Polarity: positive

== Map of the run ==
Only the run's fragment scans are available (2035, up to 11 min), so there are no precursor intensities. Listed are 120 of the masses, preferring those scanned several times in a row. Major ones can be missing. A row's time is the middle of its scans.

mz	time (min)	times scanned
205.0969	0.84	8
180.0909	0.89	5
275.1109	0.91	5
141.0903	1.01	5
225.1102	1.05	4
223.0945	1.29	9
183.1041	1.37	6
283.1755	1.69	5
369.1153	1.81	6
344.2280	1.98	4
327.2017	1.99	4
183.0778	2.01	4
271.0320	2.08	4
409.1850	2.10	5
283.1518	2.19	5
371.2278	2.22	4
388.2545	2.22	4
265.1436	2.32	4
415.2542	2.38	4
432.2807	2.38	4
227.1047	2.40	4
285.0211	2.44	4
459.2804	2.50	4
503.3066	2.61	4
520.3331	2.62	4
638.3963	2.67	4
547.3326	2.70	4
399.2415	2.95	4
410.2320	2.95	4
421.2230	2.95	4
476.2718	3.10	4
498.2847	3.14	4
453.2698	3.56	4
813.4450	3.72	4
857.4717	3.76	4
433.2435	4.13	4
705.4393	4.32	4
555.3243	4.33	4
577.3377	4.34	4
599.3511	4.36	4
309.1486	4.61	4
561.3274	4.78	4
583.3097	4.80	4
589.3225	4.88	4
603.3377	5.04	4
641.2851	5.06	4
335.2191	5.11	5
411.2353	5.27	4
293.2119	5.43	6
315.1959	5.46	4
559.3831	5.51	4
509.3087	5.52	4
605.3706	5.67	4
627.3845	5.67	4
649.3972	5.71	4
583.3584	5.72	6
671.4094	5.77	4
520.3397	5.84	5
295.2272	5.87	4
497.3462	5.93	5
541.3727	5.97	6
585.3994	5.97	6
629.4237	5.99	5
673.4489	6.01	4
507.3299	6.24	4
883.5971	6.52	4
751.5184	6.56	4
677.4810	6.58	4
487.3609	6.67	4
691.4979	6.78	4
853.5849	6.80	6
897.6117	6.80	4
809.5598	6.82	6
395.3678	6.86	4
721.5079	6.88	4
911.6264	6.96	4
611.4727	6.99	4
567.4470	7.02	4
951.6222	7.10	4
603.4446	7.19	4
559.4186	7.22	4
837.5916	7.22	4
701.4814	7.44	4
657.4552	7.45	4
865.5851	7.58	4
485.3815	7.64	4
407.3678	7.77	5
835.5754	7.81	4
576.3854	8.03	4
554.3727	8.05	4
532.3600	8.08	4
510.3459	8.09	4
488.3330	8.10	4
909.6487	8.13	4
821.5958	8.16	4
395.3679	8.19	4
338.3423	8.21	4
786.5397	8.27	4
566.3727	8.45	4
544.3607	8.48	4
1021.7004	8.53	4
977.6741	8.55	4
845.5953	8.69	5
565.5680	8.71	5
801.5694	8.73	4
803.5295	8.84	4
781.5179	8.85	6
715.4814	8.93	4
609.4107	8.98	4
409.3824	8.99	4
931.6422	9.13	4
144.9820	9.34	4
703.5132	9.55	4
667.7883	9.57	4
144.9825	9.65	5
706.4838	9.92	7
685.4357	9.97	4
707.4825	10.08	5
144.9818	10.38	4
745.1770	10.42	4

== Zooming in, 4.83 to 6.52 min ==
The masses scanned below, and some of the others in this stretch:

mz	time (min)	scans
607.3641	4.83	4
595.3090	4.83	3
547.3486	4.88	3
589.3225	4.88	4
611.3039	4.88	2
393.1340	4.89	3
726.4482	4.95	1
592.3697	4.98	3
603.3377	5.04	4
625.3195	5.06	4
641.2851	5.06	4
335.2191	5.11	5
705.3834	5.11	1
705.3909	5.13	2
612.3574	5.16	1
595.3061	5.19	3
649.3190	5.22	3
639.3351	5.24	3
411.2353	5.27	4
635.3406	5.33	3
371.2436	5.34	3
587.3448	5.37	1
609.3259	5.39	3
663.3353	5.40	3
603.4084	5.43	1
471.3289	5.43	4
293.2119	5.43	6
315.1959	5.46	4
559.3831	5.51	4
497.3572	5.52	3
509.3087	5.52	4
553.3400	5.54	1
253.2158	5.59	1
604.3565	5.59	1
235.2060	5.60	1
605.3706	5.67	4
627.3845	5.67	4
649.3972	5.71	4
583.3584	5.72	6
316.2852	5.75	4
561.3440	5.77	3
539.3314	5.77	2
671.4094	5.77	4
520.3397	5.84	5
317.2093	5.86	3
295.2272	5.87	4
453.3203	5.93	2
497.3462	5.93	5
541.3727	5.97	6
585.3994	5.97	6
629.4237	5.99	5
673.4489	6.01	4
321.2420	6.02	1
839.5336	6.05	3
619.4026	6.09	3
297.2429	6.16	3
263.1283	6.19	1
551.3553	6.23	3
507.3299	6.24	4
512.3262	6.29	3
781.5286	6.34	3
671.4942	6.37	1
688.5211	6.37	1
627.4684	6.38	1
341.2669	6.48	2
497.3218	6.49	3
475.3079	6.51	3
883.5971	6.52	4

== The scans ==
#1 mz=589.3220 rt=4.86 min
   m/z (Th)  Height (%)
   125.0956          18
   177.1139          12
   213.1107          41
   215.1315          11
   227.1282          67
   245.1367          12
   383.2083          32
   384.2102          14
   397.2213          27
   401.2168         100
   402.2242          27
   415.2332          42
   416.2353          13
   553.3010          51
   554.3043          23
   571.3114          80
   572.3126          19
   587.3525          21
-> Ion formula probably C29H49O12+.
Assigned peaks:
  125.0956 = C8H13O+
  227.1282 = C12H19O4+
  397.2213 = C21H33O7+ (loss of C8H16O5)
  401.2168 = C20H33O8+ (loss of C9H16O4)
  402.2242 = C20H34O8+•
  415.2332 = C21H35O8+ (loss of C8H14O4)
  553.3010 = C29H45O10+ (loss of 2 H2O)
  571.3114 = C29H47O11+ (loss of H2O)

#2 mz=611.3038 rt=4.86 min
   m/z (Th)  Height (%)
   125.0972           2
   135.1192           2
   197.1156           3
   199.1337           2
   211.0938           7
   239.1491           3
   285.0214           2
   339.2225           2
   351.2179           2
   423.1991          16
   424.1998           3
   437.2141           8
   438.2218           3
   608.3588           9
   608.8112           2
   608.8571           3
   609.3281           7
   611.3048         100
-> Composition C29H48NaO12+; not identified further. This scan alone may not settle the call.

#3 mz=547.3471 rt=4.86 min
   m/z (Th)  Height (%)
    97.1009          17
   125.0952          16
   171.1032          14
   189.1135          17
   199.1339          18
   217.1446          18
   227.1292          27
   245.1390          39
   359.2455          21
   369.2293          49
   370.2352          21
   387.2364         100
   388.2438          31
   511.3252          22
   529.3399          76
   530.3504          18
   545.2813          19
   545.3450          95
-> Composition C28H51O10+; not identified further. This scan alone may not settle the call.

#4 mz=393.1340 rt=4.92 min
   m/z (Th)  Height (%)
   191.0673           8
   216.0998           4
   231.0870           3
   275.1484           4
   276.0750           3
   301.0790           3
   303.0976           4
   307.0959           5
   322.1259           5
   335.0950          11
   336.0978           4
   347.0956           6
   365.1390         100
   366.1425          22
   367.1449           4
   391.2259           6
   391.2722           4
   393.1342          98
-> Ion formula probably C23H21O6+. Class: Isoflavonoids.
Assigned peaks:
  307.0959 = C19H15O4+ (loss of C4H6O2)
  365.1390 = C22H21O5+ (loss of CO)
  393.1342 = C23H21O6+ (precursor)
Ranked candidates for C23H22O7 [M+H-H2O]+:
  Tephrosin, COc1cc2c(cc1OC)C1(O)C(=O)c3ccc4c(c3OC1CO2)C=CC(C)(C)O4 0.10
  Sarcolobine, COc1cc2c(cc1OC)C1(O)C(=O)c3ccc4c(c3OC1CO2)C1C(O4)C1(C)C 0.09
  COc1cc2c(cc1OC)C1(O)C(=O)c3ccc4oc(C(C)C)cc4c3OC1CO2 0.05
  [IIN-based: Match], C=C(C)C1Cc2c(ccc3c2OC2COc4cc(OC)c(OC)cc4C2(O)C3=O)O1 0.05
  COc1cc2c(cc1OC)C1(O)C(=O)c3ccc4c(c3OC1CO2)C(C)(C)C=CO4 0.03
  other 0.68

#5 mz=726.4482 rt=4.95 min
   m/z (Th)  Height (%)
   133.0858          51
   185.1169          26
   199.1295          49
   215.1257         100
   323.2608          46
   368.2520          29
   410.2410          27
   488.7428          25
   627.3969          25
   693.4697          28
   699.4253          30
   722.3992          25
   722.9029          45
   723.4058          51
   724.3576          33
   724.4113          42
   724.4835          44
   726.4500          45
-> No formula scored well. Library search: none.

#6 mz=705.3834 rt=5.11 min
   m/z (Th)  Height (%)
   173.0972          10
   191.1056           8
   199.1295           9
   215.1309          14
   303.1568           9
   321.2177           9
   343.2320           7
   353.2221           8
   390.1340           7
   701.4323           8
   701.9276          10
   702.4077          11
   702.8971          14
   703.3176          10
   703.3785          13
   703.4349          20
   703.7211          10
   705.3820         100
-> Ion formula probably C36H58NaO12+. This scan alone may not settle the call.

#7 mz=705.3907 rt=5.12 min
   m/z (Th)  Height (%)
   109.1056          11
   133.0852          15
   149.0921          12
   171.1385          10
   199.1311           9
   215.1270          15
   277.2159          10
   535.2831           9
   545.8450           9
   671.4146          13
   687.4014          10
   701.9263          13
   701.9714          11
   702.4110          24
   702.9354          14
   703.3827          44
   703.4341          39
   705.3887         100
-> Low-mass fragments fit 149.0921 C5H13N2O3+. No formula scored well. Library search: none.

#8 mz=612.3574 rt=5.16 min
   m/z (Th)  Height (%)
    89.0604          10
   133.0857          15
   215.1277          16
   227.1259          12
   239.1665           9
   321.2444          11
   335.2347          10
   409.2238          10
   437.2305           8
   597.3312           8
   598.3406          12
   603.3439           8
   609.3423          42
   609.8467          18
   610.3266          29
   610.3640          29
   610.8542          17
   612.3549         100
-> No formula scored well. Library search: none.

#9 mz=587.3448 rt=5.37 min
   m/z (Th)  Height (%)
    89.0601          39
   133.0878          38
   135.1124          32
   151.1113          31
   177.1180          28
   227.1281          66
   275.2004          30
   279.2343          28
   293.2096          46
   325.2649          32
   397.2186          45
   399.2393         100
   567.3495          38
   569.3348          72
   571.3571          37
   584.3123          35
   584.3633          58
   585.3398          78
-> Ion formula probably C30H51O11+. This scan alone may not settle the call.

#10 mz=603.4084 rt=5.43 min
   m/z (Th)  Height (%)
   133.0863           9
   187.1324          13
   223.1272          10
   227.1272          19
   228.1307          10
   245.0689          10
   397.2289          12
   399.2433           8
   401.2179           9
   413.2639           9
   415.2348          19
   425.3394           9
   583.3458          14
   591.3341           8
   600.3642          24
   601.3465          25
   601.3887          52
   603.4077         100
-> No formula scored well. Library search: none.

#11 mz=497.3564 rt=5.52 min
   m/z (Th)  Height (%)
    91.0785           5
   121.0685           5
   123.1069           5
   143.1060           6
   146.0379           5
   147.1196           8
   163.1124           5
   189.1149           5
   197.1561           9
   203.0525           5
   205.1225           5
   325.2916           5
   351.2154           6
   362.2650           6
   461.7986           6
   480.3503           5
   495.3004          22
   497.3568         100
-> No formula scored well. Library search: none.

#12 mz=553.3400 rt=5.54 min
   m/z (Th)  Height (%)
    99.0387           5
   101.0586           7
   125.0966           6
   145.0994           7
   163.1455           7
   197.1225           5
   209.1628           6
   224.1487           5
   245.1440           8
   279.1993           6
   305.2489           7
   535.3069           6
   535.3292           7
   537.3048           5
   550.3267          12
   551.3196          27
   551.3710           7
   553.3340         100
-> Precursor loses H2O to 535.3292. Low-mass fragments fit 125.0966 C8H13O+. No formula scored well. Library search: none.

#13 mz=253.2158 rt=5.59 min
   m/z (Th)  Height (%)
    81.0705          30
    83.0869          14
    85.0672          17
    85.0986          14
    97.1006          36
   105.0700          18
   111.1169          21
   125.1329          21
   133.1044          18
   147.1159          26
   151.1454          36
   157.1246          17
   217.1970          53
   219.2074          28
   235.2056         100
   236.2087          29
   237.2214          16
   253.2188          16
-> Composition C16H29O2+; not identified further.

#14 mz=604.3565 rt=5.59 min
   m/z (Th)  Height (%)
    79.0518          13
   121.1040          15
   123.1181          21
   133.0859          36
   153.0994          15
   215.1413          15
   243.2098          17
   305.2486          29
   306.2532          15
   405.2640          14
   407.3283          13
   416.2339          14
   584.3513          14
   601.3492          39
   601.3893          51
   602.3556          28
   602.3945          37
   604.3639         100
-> Precursor loses HF to 584.3513. No formula scored well. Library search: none.

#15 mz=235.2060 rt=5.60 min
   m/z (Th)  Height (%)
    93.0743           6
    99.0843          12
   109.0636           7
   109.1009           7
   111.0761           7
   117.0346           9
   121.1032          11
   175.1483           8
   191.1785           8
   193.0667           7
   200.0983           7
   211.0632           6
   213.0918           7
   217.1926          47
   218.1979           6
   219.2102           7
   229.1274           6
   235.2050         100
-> Ion formula probably C16H27O+.

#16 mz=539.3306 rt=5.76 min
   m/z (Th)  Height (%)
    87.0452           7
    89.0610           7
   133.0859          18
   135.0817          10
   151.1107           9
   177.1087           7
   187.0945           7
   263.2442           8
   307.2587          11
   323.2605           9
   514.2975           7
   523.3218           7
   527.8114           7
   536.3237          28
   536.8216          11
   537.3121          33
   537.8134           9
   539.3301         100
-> No formula scored well. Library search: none.

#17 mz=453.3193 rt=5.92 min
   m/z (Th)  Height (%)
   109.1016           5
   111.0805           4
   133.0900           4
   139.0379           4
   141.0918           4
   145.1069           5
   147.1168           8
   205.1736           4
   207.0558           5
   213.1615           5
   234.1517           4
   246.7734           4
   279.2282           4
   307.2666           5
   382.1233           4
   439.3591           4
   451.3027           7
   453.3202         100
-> Ion formula probably C24H46NaO6+. This scan alone may not settle the call.

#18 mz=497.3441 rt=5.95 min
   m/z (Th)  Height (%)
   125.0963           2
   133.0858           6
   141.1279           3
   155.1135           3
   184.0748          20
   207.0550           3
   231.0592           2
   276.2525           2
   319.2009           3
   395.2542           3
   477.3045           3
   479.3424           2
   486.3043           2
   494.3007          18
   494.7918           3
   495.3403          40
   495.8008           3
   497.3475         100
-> Low-mass fragments fit 141.1279 C9H17O+, 125.0963 C8H13O+. No formula scored well. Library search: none.

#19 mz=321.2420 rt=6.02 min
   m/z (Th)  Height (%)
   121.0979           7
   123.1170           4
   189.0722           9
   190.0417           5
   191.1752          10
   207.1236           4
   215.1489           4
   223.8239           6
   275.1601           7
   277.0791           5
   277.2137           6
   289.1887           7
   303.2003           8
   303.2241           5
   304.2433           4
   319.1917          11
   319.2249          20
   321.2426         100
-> Ion formula probably C20H33O3+.

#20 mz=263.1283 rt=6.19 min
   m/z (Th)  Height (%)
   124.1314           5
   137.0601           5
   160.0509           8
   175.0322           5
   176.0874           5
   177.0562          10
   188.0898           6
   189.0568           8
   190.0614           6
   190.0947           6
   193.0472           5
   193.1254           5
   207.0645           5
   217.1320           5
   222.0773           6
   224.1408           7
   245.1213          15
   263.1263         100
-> Ion formula probably C15H19O4+.

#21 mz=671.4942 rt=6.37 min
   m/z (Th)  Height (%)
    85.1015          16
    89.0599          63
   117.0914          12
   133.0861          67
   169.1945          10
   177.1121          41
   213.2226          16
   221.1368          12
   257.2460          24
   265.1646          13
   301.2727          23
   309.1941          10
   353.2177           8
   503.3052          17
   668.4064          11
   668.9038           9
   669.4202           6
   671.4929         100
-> Likely formula C34H70O12 ([M+H]+, ion C34H71O12+). Class: Organooxygen compounds.
Assigned peaks:
  85.1015 = C6H13+
  89.0599 = C4H9O2+
  117.0914 = C6H13O2+
  169.1945 = C12H25+
  177.1121 = C8H17O4+
  257.2460 = C16H33O2+
  265.1646 = C12H25O6+
  301.2727 = C18H37O3+
  353.2177 = C16H33O8+
  503.3052 = C22H47O12+ (loss of C12H24)
  671.4929 = C34H71O12+ (precursor)
Ranked candidates for C34H70O12 [M+H]+:
  CCCCCCCCCCCCOCCOCCOCCOCCOCCOCCOCCOCCOCCOCCOCCO 0.45
  other 0.55

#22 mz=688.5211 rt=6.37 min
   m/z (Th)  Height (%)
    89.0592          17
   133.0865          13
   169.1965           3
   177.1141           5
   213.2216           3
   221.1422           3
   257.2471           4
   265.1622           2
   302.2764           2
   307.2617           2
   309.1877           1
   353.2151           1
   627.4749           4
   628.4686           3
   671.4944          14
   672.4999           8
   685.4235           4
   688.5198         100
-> Comes out with scan 21, and the two masses fit one molecule, C34H70O12, as [M+H]+ there and [M+NH4]+ here. So this ion is probably C34H74NO12+.
Assigned peaks:
  89.0592 = C4H9O2+
  177.1141 = C11H15NO+•
  213.2216 = C14H29O+
  257.2471 = C16H33O2+
  307.2617 = C20H35O2+
  353.2151 = C16H33O8+
  671.4944 = C34H71O12+ (loss of NH3)
  688.5198 = C34H74NO12+ (precursor)

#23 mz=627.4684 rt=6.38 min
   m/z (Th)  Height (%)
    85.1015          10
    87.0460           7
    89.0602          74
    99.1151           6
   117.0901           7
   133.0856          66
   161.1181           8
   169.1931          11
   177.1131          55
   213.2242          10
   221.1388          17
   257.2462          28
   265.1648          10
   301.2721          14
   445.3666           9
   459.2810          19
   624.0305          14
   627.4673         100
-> Likely formula C32H66O11 ([M+H]+, ion C32H67O11+). Class: Organooxygen compounds.
Assigned peaks:
  85.1015 = C6H13+
  89.0602 = C4H9O2+
  117.0901 = C6H13O2+
  221.1388 = C10H21O5+
  257.2462 = C16H33O2+
  265.1648 = C12H25O6+
  301.2721 = C18H37O3+
  459.2810 = C20H43O11+ (loss of C12H24)
  627.4673 = C32H67O11+ (precursor)
Ranked candidates for C32H66O11 [M+H]+:
  CCCCCCCCCCCCOCCOCCOCCOCCOCCOCCOCCOCCOCCOCCO 0.46
  other 0.54

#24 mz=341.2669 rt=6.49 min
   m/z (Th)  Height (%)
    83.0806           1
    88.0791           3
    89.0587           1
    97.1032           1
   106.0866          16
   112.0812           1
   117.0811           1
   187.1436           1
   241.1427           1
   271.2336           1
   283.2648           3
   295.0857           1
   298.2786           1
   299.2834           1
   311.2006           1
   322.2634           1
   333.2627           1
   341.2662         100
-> Ion formula probably C18H38NaO4+. Another ion of the same compound would help confirm this.

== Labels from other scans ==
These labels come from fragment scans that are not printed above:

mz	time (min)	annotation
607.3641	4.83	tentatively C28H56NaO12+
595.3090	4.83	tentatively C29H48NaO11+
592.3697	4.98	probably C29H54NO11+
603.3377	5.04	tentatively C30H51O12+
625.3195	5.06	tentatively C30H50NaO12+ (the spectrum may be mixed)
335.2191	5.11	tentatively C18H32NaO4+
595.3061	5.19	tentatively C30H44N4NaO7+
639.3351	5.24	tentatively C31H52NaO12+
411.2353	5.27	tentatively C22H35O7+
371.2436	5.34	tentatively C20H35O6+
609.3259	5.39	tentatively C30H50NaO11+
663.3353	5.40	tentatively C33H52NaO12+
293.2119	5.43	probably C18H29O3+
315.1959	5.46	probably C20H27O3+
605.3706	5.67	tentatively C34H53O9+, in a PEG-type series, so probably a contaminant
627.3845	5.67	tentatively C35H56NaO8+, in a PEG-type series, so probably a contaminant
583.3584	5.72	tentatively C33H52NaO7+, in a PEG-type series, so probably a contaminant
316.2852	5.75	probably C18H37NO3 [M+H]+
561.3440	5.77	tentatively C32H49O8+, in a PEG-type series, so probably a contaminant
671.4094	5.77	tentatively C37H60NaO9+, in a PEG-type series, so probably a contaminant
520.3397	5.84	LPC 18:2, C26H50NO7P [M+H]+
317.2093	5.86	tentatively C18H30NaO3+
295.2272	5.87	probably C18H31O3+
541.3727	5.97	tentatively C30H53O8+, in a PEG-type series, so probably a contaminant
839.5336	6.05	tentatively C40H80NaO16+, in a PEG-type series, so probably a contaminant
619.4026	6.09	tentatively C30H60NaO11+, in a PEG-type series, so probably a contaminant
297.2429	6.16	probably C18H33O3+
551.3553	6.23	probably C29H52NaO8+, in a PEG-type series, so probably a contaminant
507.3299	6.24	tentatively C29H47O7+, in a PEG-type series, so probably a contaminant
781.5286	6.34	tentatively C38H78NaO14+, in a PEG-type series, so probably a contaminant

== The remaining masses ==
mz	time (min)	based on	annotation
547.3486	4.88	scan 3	probably C28H51O10+
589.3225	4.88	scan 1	tentatively C29H49O12+
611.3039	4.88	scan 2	probably C29H48NaO12+
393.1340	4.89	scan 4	tentatively C23H21O6+
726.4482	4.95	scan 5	unknown
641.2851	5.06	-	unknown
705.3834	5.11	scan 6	tentatively C36H58NaO12+
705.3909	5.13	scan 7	unknown
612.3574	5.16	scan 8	unknown
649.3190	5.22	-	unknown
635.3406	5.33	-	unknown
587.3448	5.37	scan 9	tentatively C30H51O11+
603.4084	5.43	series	likely an ethoxylated polymer, in a series with steps of C2H4O
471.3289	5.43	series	likely an ethoxylated polymer, in a series with steps of C2H4O
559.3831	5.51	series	likely an ethoxylated polymer, in a series with steps of C2H4O
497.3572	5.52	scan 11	unknown
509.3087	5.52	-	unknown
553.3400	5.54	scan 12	unknown
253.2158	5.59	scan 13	probably C16H29O2+
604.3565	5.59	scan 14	unknown
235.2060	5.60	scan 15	tentatively C16H27O+
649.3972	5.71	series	likely an ethoxylated polymer, in a series with steps of C2H4O
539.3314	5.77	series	likely an ethoxylated polymer, in a series with steps of C2H4O
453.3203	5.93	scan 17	tentatively C24H46NaO6+, in a PEG-type series, so probably a contaminant
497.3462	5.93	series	likely an ethoxylated polymer, in a series with steps of C2H4O
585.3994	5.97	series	likely an ethoxylated polymer, in a series with steps of C2H4O
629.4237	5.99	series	likely an ethoxylated polymer, in a series with steps of C2H4O
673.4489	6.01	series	likely an ethoxylated polymer, in a series with steps of C2H4O
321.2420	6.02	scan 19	tentatively C20H33O3+
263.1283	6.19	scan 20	tentatively C15H19O4+
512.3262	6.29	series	likely an ethoxylated polymer, in a series with steps of C2H4O
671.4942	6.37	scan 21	probably C34H70O12 [M+H]+, in a PEG-type series, so probably a contaminant
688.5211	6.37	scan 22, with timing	probably [M+NH4]+ of the molecule that gives 671.4942 (C34H70O12), in a PEG-type series, so probably a contaminant
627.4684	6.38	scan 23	probably C32H66O11 [M+H]+, in a PEG-type series, so probably a contaminant
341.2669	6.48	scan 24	tentatively C18H38NaO4+
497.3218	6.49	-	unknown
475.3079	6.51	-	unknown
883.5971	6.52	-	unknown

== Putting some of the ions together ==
- At 6.37 min, 2 masses probably come from one molecule, C34H70O12, in a PEG-type series, so probably a contaminant: 671.4942 [M+H]+ and 688.5211 [M+NH4]+.